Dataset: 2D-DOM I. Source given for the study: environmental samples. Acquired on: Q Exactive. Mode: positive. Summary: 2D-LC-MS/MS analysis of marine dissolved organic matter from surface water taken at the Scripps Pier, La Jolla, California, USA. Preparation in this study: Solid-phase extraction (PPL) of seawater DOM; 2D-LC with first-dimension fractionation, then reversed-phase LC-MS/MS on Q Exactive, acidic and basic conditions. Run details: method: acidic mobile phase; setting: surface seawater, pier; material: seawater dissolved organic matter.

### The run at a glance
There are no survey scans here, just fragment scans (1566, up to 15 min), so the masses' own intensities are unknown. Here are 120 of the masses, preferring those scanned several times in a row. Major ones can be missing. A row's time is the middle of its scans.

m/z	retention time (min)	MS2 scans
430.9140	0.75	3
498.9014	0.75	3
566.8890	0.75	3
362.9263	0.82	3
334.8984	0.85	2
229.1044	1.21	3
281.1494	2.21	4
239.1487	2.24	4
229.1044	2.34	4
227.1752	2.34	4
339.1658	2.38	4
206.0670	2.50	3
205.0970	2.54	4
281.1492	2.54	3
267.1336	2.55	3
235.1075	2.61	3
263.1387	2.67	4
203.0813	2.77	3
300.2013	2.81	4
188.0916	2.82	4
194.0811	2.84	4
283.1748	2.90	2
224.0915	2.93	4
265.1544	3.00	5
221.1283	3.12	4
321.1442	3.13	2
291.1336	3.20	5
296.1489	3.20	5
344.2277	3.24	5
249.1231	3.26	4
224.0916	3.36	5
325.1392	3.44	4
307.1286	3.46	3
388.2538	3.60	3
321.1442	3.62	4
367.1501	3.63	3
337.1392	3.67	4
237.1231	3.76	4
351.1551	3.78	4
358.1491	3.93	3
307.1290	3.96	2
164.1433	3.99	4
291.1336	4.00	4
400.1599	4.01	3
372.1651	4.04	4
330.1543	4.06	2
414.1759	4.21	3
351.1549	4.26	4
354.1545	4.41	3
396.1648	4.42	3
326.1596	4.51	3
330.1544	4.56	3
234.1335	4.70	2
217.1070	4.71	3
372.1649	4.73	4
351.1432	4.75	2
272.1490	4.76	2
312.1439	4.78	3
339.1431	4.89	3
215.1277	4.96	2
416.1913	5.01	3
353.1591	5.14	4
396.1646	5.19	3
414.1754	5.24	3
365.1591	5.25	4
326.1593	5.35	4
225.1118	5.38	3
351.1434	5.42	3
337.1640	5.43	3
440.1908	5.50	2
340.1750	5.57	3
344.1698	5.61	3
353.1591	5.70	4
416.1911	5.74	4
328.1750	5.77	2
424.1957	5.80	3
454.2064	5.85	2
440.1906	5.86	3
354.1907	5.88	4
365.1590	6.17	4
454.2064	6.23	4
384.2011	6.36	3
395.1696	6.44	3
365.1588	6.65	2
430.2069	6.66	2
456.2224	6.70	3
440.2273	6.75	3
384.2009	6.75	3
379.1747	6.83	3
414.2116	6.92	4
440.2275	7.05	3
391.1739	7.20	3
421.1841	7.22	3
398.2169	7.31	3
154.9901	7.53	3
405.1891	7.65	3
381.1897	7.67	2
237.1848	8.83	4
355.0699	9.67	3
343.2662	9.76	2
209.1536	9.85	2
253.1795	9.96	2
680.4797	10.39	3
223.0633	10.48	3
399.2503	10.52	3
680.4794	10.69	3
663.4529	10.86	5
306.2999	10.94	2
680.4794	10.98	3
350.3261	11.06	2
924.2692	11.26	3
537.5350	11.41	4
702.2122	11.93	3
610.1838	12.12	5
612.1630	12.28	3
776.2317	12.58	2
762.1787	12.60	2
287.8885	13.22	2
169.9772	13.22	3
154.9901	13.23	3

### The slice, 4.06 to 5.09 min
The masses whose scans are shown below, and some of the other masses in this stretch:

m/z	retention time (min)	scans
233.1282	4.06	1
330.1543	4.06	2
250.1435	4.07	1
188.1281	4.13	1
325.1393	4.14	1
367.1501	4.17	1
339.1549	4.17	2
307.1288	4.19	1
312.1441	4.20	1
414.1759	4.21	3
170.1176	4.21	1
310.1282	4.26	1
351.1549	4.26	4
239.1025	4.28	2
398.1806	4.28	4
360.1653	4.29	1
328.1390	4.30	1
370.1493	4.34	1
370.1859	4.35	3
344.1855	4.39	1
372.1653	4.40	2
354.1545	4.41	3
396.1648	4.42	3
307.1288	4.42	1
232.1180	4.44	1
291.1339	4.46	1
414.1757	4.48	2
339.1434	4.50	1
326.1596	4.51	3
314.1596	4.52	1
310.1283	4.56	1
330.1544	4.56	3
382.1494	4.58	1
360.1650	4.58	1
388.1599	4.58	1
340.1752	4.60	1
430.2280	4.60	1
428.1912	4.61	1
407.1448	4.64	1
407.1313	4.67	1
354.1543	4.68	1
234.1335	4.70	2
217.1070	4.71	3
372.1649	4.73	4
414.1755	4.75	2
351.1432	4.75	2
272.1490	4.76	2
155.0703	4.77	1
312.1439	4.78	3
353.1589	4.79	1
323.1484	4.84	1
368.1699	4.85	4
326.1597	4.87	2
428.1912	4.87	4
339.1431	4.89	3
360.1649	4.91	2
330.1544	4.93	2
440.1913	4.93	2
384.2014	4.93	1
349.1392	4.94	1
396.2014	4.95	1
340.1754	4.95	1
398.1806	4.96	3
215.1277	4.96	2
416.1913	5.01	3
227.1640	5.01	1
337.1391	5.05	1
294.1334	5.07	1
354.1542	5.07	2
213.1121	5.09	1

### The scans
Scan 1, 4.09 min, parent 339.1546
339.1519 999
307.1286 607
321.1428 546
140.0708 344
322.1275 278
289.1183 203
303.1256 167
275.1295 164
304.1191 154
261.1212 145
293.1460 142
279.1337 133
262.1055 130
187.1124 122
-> Precursor loses NH3 to 322.1275, CH4O to 307.1286, H2O + NH3 to 304.1191, C2H4O2 to 279.1337. Small ions: 140.0708 C7H10NO2+.

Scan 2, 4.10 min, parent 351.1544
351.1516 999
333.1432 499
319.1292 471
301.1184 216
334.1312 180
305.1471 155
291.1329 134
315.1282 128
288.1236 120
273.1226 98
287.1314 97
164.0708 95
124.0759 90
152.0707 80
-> Precursor loses CH4O to 319.1292, C2H4O2 to 291.1329. Small ions: 152.0707 C8H10NO2+, 124.0759 C7H10NO+.

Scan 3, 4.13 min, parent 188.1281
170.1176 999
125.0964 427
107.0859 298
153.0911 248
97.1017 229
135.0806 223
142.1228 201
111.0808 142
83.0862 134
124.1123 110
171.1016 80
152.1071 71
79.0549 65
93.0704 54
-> Tentatively 9-amino-9-oxononanoic acid, NC(=O)CCCCCCCC(=O)O (C9H17NO3, [M+H]+). Likely class: Fatty Acyls.
Chance of each structure for C9H17NO3 [M+H]+:
  0.53 9-amino-9-oxononanoic acid, NC(=O)CCCCCCCC(=O)O
  0.07 8-amino-7-oxononanoic acid, CC(N)C(=O)CCCCCC(=O)O
  0.05 8-amino-2-methyl-8-oxooctanoic acid, CC(CCCCCC(N)=O)C(=O)O
  0.35 other
Peaks:
  79.0549 C6H7+
  83.0862 C6H11+
  93.0704 C7H9+
  97.1017 C7H13+ loss of C2H5NO3
  107.0859 C8H11+
  111.0808 C7H11O+ loss of C2H7NO2
  124.1123 C8H14N+ loss of CH2O2 + H2O
  125.0964 C8H13O+ loss of CH5NO2
  135.0806 C9H11O+ loss of 2 H2O + NH3
  142.1228 C8H16NO+ loss of CH2O2
  152.1071 C9H14NO+ loss of 2 H2O
  153.0911 C9H13O2+ loss of H2O + NH3
  170.1176 C9H16NO2+ loss of H2O
  171.1016 C9H15O3+ loss of NH3

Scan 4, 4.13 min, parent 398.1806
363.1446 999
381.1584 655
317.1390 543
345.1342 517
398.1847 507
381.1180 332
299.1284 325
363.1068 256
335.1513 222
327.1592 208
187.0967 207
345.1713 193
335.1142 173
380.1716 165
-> Precursor loses H2O to 380.1716, H2O + NH3 to 363.1446.

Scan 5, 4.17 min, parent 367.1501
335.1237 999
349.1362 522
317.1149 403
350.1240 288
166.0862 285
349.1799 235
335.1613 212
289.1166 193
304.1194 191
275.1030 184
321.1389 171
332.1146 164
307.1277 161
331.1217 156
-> Precursor loses NH3 to 350.1240, CH4O to 335.1237, H2O + NH3 to 332.1146.

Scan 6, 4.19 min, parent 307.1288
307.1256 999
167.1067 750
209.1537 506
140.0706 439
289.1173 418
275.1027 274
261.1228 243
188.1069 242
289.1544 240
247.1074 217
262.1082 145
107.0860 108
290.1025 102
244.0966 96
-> Precursor loses CH4O to 275.1027, CH3NO to 262.1082, CH2O2 to 261.1228, C2H4O2 to 247.1074. Small ions: 140.0706 C7H10NO2+, 107.0860 C8H11+.

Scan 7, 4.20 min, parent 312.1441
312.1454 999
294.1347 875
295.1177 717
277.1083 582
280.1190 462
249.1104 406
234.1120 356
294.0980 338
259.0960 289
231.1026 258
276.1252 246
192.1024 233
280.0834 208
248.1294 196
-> Composition C15H22NO6+; not identified further.
Peaks:
  192.1024 C11H14NO2+
  231.1026 C14H15O3+
  234.1120 C13H16NO3+ loss of C2H6O3
  248.1294 C14H18NO3+ loss of CH2O2 + H2O
  259.0960 C15H15O4+ loss of 2 H2O + NH3
  277.1083 C15H17O5+ loss of H2O + NH3
  280.1190 C14H18NO5+ loss of CH4O
  294.1347 C15H20NO5+ loss of H2O
  295.1177 C15H19O6+ loss of NH3
  312.1454 C15H22NO6+ precursor

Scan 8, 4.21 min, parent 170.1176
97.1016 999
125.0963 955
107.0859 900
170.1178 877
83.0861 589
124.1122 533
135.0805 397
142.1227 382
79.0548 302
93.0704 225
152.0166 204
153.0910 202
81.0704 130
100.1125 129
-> Comes out with scan 3, and the two masses fit one molecule, C9H17NO3, as [M+H]+ there and [M+H-H2O]+ here. That would make the ion C9H16NO2+.
Chance of each structure for C9H17NO3 [M+H-H2O]+:
  0.10 9-amino-9-oxononanoic acid, NC(=O)CCCCCCCC(=O)O
  0.90 other
Peaks:
  79.0548 C6H7+ loss of C3H9NO2
  81.0704 C6H9+ loss of C3H7NO2
  83.0861 C6H11+ loss of C3H5NO2
  93.0704 C7H9+ loss of C2H7NO2
  97.1016 C7H13+ loss of C2H3NO2
  100.1125 C6H14N+ loss of C3H2O2
  107.0859 C8H11+ loss of CH5NO2
  124.1122 C8H14N+ loss of CH2O2
  125.0963 C8H13O+ loss of CH3NO
  135.0805 C9H11O+ loss of H2O + NH3
  142.1227 C8H16NO+ loss of CO
  153.0910 C9H13O2+ loss of NH3
  170.1178 C9H16NO2+ precursor

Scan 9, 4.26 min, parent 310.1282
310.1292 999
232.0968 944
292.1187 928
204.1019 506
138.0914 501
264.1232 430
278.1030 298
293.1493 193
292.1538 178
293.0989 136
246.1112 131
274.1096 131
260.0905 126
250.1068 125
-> Composition C15H20NO6+; not identified further.
Peaks:
  138.0914 C8H12NO+
  204.1019 C12H14NO2+
  232.0968 C13H14NO3+ loss of C2H6O3
  250.1068 C13H16NO4+ loss of C2H4O2
  264.1232 C14H18NO4+ loss of CH2O2
  278.1030 C14H16NO5+ loss of CH4O
  292.1187 C15H18NO5+ loss of H2O
  310.1292 C15H20NO6+ precursor

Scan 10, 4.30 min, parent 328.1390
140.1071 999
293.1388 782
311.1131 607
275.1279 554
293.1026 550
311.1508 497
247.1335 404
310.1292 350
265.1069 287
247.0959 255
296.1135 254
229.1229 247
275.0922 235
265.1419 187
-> Composition C15H22NO7+; not identified further.
Peaks:
  140.1071 C8H14NO+
  247.0959 C14H15O4+
  265.1069 C14H17O5+ loss of CH5NO2
  275.0922 C15H15O5+ loss of 2 H2O + NH3
  293.1026 C15H17O6+ loss of H2O + NH3
  296.1135 C14H18NO6+ loss of CH4O
  310.1292 C15H20NO6+ loss of H2O
  311.1131 C15H19O7+ loss of NH3

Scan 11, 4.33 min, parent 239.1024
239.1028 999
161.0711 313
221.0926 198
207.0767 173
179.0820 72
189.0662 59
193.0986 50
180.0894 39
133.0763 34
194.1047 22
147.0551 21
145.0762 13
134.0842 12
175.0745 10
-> C11H15N2O4+; most likely C11H14N2O4 as [M+H]+. No structure assigned.
Chance of each structure for C11H14N2O4 [M+H]+:
  0.18 3-[5-(3-methoxy-3-oxopropyl)pyrazin-2-yl]propanoic acid, COC(=O)CCc1cnc(CCC(=O)O)cn1
  0.82 other
Peaks:
  133.0763 C8H9N2+
  145.0762 C9H9N2+ loss of C2H6O4
  147.0551 C8H7N2O+ loss of C3H8O3
  161.0711 C9H9N2O+ loss of C2H6O3
  179.0820 C9H11N2O2+ loss of C2H4O2
  180.0894 C9H12N2O2+•
  189.0662 C10H9N2O2+
  207.0767 C10H11N2O3+ loss of CH4O
  221.0926 C11H13N2O3+ loss of H2O
  239.1028 C11H15N2O4+ precursor

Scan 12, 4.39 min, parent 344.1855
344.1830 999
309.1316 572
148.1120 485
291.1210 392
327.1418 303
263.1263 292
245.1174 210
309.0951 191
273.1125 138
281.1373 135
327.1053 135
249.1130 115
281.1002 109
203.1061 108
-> Small ions: 148.1120 C10H14N+.

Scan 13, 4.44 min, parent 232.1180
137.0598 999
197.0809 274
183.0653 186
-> C10H18NO5+; most likely C10H14O5 as [M+NH4]+. No structure assigned.
Peaks:
  137.0598 C8H9O2+
  183.0653 C9H11O4+
  197.0809 C10H13O4+ loss of H2O + NH3

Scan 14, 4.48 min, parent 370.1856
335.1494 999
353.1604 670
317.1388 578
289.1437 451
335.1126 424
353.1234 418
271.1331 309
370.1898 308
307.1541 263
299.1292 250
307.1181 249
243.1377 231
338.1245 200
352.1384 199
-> C18H28NO7+; most likely C18H24O7 as [M+NH4]+. No structure assigned.
Peaks:
  243.1377 C16H19O2+
  271.1331 C17H19O3+
  289.1437 C17H21O4+
  299.1292 C18H19O4+
  307.1181 C16H19O6+
  307.1541 C17H23O5+ loss of CH5NO2
  317.1388 C18H21O5+ loss of 2 H2O + NH3
  335.1494 C18H23O6+ loss of H2O + NH3
  353.1604 C18H25O7+ loss of NH3
  370.1898 C18H28NO7+ precursor

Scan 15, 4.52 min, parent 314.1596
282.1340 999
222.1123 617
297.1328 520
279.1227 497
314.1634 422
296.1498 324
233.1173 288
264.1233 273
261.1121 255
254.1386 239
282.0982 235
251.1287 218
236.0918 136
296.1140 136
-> Composition C15H24NO6+; not identified further.
Peaks:
  222.1123 C12H16NO3+ loss of C3H8O3
  233.1173 C14H17O3+
  236.0918 C12H14NO4+
  251.1287 C14H19O4+ loss of CH5NO2
  254.1386 C13H20NO4+ loss of C2H4O2
  261.1121 C15H17O4+ loss of 2 H2O + NH3
  264.1233 C14H18NO4+
  279.1227 C15H19O5+ loss of H2O + NH3
  282.1340 C14H20NO5+ loss of CH4O
  296.1498 C15H22NO5+ loss of H2O
  297.1328 C15H21O6+ loss of NH3
  314.1634 C15H24NO6+ precursor

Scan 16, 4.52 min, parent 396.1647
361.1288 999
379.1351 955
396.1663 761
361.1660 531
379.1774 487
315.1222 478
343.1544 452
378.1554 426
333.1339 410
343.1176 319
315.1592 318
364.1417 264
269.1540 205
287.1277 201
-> Composition C19H26NO8+; not identified further.
Peaks:
  269.1540 C18H21O2+
  287.1277 C17H19O4+
  315.1222 C18H19O5+
  333.1339 C18H21O6+ loss of CH5NO2
  343.1176 C19H19O6+ loss of 2 H2O + NH3
  361.1288 C19H21O7+ loss of H2O + NH3
  378.1554 C19H24NO7+ loss of H2O
  396.1663 C19H26NO8+ precursor

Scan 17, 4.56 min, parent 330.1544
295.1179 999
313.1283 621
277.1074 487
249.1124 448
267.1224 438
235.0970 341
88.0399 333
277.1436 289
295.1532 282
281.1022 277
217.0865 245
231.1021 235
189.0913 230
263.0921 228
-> Composition C15H24NO7+; not identified further.
Peaks:
  189.0913 C12H13O2+
  217.0865 C13H13O3+
  231.1021 C14H15O3+
  235.0970 C13H15O4+
  249.1124 C14H17O4+
  263.0921 C14H15O5+
  267.1224 C14H19O5+ loss of CH5NO2
  277.1074 C15H17O5+ loss of 2 H2O + NH3
  281.1022 C14H17O6+
  295.1179 C15H19O6+ loss of H2O + NH3
  313.1283 C15H21O7+ loss of NH3

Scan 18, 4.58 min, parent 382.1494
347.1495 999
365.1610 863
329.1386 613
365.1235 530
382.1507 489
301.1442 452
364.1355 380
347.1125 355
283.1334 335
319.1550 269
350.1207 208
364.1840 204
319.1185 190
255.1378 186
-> Best ion formula, uncertain: C18H24NO8+. Another ion of the same compound would help confirm this.

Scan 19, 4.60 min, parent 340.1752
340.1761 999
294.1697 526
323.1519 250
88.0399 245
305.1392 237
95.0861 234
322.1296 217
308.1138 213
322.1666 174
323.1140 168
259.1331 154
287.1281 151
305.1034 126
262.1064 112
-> Composition C17H26NO6+; not identified further.
Peaks:
  88.0399 C3H6NO2+
  95.0861 C7H11+
  259.1331 C16H19O3+
  287.1281 C17H19O4+ loss of 2 H2O + NH3
  294.1697 C16H24NO4+ loss of CH2O2
  305.1392 C17H21O5+ loss of H2O + NH3
  322.1666 C17H24NO5+ loss of H2O
  340.1761 C17H26NO6+ precursor

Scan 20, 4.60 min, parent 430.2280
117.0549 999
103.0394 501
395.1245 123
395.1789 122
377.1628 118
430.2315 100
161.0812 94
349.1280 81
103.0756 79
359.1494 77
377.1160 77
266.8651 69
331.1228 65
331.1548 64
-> C17H36NO11+; most likely C17H32O11 as [M+NH4]+. No structure assigned. Likely class: Carboxylic acids and derivatives.
Chance of each structure for C17H32O11 [M+NH4]+:
  0.44 COC(=O)COCCOCCOCCOCCOCCOCCOCC(=O)O
  0.56 other
Peaks:
  103.0394 C4H7O3+
  103.0756 C5H11O2+
  117.0549 C5H9O3+
  161.0812 C7H13O4+
  331.1228 C11H23O11+ loss of C6H13N
  430.2315 C17H36NO11+ precursor

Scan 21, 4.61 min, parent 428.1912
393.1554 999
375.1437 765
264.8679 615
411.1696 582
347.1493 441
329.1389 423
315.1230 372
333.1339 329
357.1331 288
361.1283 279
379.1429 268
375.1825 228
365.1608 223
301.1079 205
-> C20H30NO9+; most likely C20H26O9 as [M+NH4]+. No structure assigned.
Peaks:
  301.1079 C17H17O5+
  315.1230 C18H19O5+
  329.1389 C19H21O5+
  333.1339 C18H21O6+
  347.1493 C19H23O6+
  357.1331 C20H21O6+
  361.1283 C19H21O7+
  365.1608 C19H25O7+ loss of CH5NO2
  375.1437 C20H23O7+ loss of 2 H2O + NH3
  393.1554 C20H25O8+ loss of H2O + NH3

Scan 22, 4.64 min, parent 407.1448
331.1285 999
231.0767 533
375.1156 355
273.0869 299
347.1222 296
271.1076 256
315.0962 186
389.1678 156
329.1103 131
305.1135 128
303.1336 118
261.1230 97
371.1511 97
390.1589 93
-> Best ion formula, uncertain: C19H23N2O8+.
Peaks:
  231.0767 C12H11N2O3+
  261.1230 C14H17N2O3+
  271.1076 C15H15N2O3+
  273.0869 C14H13N2O4+
  303.1336 C16H19N2O4+
  305.1135 C15H17N2O5+
  315.0962 C13H17NO8+•
  329.1103 C14H19NO8+•
  331.1285 C17H19N2O5+ loss of C2H4O3

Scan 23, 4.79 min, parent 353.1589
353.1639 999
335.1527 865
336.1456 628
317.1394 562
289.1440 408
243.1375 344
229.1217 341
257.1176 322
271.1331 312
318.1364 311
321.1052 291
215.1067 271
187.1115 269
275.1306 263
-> Precursor loses 2 H2O to 317.1394, CH2O2 + H2O to 289.1440.

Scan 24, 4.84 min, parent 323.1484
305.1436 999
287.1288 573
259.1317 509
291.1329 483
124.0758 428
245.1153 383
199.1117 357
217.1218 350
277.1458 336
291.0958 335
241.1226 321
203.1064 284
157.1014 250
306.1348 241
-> Precursor loses 2 H2O to 287.1288. Small ions: 157.1014 C12H13+, 124.0758 C7H10NO+.

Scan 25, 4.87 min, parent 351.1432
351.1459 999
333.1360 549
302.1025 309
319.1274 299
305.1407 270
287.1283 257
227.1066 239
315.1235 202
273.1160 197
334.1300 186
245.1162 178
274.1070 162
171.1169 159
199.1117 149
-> Precursor loses 2 H2O to 315.1235, CH2O2 + H2O to 287.1283. Small ions: 171.1169 C13H15+.

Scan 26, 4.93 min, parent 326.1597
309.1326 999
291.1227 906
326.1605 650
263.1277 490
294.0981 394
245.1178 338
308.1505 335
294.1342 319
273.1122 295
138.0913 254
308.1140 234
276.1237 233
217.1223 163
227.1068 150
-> Composition C16H24NO6+; not identified further.
Peaks:
  138.0913 C8H12NO+
  217.1223 C14H17O2+
  227.1068 C15H15O2+
  245.1178 C15H17O3+
  263.1277 C15H19O4+ loss of CH5NO2
  273.1122 C16H17O4+ loss of 2 H2O + NH3
  276.1237 C15H18NO4+
  291.1227 C16H19O5+ loss of H2O + NH3
  294.1342 C15H20NO5+ loss of CH4O
  308.1505 C16H22NO5+ loss of H2O
  309.1326 C16H21O6+ loss of NH3
  326.1605 C16H24NO6+ precursor

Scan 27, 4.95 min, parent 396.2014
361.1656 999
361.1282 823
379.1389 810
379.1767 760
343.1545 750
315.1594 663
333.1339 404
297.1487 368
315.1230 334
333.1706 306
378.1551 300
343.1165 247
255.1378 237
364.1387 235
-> C20H30NO7+; most likely C20H26O7 as [M+NH4]+. No structure assigned.
Peaks:
  255.1378 C17H19O2+
  297.1487 C19H21O3+
  315.1230 C18H19O5+
  315.1594 C19H23O4+
  333.1339 C18H21O6+
  333.1706 C19H25O5+ loss of CH5NO2
  343.1545 C20H23O5+ loss of 2 H2O + NH3
  361.1656 C20H25O6+ loss of H2O + NH3
  379.1767 C20H27O7+ loss of NH3

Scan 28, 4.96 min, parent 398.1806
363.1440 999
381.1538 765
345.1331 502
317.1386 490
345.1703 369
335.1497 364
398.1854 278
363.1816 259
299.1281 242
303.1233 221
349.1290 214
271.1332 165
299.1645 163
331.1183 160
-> C19H28NO8+; most likely C19H24O8 as [M+NH4]+. No structure assigned.
Peaks:
  271.1332 C17H19O3+
  299.1281 C18H19O4+
  303.1233 C17H19O5+
  317.1386 C18H21O5+
  331.1183 C18H19O6+
  335.1497 C18H23O6+ loss of CH5NO2
  345.1331 C19H21O6+ loss of 2 H2O + NH3
  349.1290 C18H21O7+
  363.1440 C19H23O7+ loss of H2O + NH3
  381.1538 C19H25O8+ loss of NH3
  398.1854 C19H28NO8+ precursor

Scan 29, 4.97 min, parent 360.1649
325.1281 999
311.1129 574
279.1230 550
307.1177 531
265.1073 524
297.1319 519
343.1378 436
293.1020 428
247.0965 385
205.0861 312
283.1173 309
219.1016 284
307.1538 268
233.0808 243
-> C16H26NO8+; most likely C16H22O8 as [M+NH4]+. No structure assigned.
Peaks:
  219.1016 C13H15O3+
  233.0808 C13H13O4+
  247.0965 C14H15O4+
  265.1073 C14H17O5+
  279.1230 C15H19O5+
  283.1173 C14H19O6+ loss of C2H7NO2
  293.1020 C15H17O6+
  307.1177 C16H19O6+ loss of 2 H2O + NH3
  311.1129 C15H19O7+
  325.1281 C16H21O7+ loss of H2O + NH3
  343.1378 C16H23O8+ loss of NH3

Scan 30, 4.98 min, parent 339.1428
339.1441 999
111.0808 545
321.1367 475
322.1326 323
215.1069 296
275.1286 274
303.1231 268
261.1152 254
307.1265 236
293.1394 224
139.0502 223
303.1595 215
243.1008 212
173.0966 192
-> C17H23O7+; most likely C17H22O7 as [M+H]+. No structure assigned.
Peaks:
  111.0808 C7H11O+
  173.0966 C12H13O+
  215.1069 C14H15O2+
  275.1286 C16H19O4+ loss of CH2O2 + H2O
  293.1394 C16H21O5+ loss of CH2O2
  303.1231 C17H19O5+ loss of 2 H2O
  339.1441 C17H23O7+ precursor

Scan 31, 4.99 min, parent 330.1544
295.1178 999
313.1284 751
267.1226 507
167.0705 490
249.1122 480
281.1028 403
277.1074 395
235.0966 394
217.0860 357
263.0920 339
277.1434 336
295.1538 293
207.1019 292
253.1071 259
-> C15H24NO7+; most likely C15H20O7 as [M+NH4]+. No structure assigned.
Peaks:
  167.0705 C9H11O3+
  207.1019 C12H15O3+
  217.0860 C13H13O3+
  235.0966 C13H15O4+
  249.1122 C14H17O4+
  253.1071 C13H17O5+ loss of C2H7NO2
  263.0920 C14H15O5+
  267.1226 C14H19O5+ loss of CH5NO2
  277.1074 C15H17O5+ loss of 2 H2O + NH3
  281.1028 C14H17O6+
  295.1178 C15H19O6+ loss of H2O + NH3
  313.1284 C15H21O7+ loss of NH3

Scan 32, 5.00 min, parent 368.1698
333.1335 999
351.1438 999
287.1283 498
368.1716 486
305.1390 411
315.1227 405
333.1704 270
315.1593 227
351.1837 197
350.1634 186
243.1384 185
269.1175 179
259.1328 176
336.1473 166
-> C18H26NO7+; most likely C18H22O7 as [M+NH4]+. No structure assigned.
Peaks:
  243.1384 C16H19O2+
  259.1328 C16H19O3+
  269.1175 C17H17O3+
  287.1283 C17H19O4+
  305.1390 C17H21O5+ loss of CH5NO2
  315.1227 C18H19O5+ loss of 2 H2O + NH3
  333.1335 C18H21O6+ loss of H2O + NH3
  351.1438 C18H23O7+ loss of NH3
  368.1716 C18H26NO7+ precursor

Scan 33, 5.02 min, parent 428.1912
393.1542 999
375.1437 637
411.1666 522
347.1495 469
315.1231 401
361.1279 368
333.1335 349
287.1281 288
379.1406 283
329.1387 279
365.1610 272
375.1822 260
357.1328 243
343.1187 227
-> C20H30NO9+; most likely C20H26O9 as [M+NH4]+. No structure assigned.
Peaks:
  287.1281 C17H19O4+
  315.1231 C18H19O5+
  329.1387 C19H21O5+
  333.1335 C18H21O6+
  343.1187 C19H19O6+
  347.1495 C19H23O6+
  357.1328 C20H21O6+
  361.1279 C19H21O7+
  365.1610 C19H25O7+ loss of CH5NO2
  375.1437 C20H23O7+ loss of 2 H2O + NH3
  379.1406 C19H23O8+
  393.1542 C20H25O8+ loss of H2O + NH3
  411.1666 C20H27O9+ loss of NH3

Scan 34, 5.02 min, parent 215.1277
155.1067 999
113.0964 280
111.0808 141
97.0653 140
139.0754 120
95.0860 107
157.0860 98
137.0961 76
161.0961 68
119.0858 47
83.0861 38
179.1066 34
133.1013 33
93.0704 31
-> Composition C11H19O4+; not identified further. Likely class: Keto acids and derivatives.
Peaks:
  95.0860 C7H11+
  97.0653 C6H9O+
  111.0808 C7H11O+
  113.0964 C7H13O+
  119.0858 C9H11+
  137.0961 C9H13O+ loss of C2H6O3
  139.0754 C8H11O2+ loss of C3H8O2
  155.1067 C9H15O2+ loss of C2H4O2
  157.0860 C8H13O3+ loss of C3H6O
  161.0961 C11H13O+ loss of 3 H2O

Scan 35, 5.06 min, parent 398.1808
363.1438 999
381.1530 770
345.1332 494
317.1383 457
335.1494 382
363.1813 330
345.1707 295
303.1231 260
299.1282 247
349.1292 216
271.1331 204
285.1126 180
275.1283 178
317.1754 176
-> C19H28NO8+; most likely C19H24O8 as [M+NH4]+. No structure assigned.
Peaks:
  271.1331 C17H19O3+
  275.1283 C16H19O4+
  285.1126 C17H17O4+
  299.1282 C18H19O4+
  303.1231 C17H19O5+
  317.1383 C18H21O5+
  335.1494 C18H23O6+ loss of CH5NO2
  345.1332 C19H21O6+ loss of 2 H2O + NH3
  349.1292 C18H21O7+
  363.1438 C19H23O7+ loss of H2O + NH3

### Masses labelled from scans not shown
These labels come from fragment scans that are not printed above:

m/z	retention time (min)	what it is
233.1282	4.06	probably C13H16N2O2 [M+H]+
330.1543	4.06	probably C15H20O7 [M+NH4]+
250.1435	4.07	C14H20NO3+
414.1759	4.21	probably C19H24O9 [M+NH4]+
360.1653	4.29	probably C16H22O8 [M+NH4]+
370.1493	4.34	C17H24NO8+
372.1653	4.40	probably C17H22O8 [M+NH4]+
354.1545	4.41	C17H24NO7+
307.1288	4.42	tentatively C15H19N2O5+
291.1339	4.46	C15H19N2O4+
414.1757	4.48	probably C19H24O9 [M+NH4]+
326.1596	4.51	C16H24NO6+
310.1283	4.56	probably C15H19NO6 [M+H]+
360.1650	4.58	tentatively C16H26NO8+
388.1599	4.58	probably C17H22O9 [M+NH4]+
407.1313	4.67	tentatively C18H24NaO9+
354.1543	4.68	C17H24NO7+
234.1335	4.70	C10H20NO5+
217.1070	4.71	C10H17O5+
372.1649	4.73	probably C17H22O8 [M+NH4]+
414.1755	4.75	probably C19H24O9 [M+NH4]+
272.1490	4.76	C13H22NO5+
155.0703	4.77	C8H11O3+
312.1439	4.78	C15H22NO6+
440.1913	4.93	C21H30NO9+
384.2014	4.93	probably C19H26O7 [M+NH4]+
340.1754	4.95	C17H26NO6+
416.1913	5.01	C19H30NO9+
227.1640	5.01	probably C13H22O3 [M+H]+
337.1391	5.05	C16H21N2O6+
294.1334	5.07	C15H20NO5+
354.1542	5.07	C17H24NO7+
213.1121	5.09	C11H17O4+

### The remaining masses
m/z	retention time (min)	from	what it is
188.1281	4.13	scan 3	tentatively 9-amino-9-oxononanoic acid, C9H17NO3 [M+H]+
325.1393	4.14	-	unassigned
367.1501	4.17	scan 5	unassigned
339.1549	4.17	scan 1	unassigned
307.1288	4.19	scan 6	unassigned
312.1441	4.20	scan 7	C15H22NO6+
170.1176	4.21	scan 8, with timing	probably [M+H-H2O]+ of the molecule that gives 188.1281 (tentatively 9-amino-9-oxononanoic acid)
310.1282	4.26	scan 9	C15H20NO6+
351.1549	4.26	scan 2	unassigned
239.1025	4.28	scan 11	probably C11H14N2O4 [M+H]+
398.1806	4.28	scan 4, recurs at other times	unassigned (perhaps background, or a peak's tail)
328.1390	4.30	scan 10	C15H22NO7+
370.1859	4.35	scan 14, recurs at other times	probably C18H24O7 [M+NH4]+ (perhaps background, or a peak's tail)
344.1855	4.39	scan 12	unassigned
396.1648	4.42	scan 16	C19H26NO8+
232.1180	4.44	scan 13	probably C10H14O5 [M+NH4]+
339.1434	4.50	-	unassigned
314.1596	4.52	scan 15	C15H24NO6+
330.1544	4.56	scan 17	C15H24NO7+
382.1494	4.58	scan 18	tentatively C18H24NO8+
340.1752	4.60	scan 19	C17H26NO6+
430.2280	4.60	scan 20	probably C17H32O11 [M+NH4]+
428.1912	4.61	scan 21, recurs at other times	probably C20H26O9 [M+NH4]+ (perhaps background, or a peak's tail)
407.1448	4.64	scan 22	tentatively C19H23N2O8+
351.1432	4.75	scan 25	unassigned
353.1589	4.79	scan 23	unassigned
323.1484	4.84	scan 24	unassigned
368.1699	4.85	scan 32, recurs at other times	probably C18H22O7 [M+NH4]+ (perhaps background, or a peak's tail)
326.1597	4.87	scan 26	C16H24NO6+
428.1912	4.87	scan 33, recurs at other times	probably C20H26O9 [M+NH4]+ (perhaps background, or a peak's tail)
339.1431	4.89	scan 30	probably C17H22O7 [M+H]+
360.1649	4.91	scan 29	probably C16H22O8 [M+NH4]+
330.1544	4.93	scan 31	probably C15H20O7 [M+NH4]+
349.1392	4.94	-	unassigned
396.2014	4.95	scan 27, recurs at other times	probably C20H26O7 [M+NH4]+ (perhaps background, or a peak's tail)
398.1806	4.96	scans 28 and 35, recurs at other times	probably C19H24O8 [M+NH4]+ (perhaps background, or a peak's tail)
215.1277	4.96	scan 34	C11H19O4+

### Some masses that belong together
- At 4.13 min, 2 masses probably come from one molecule, tentatively 9-amino-9-oxononanoic acid (C9H17NO3): 188.1281 [M+H]+ and 170.1176 [M+H-H2O]+.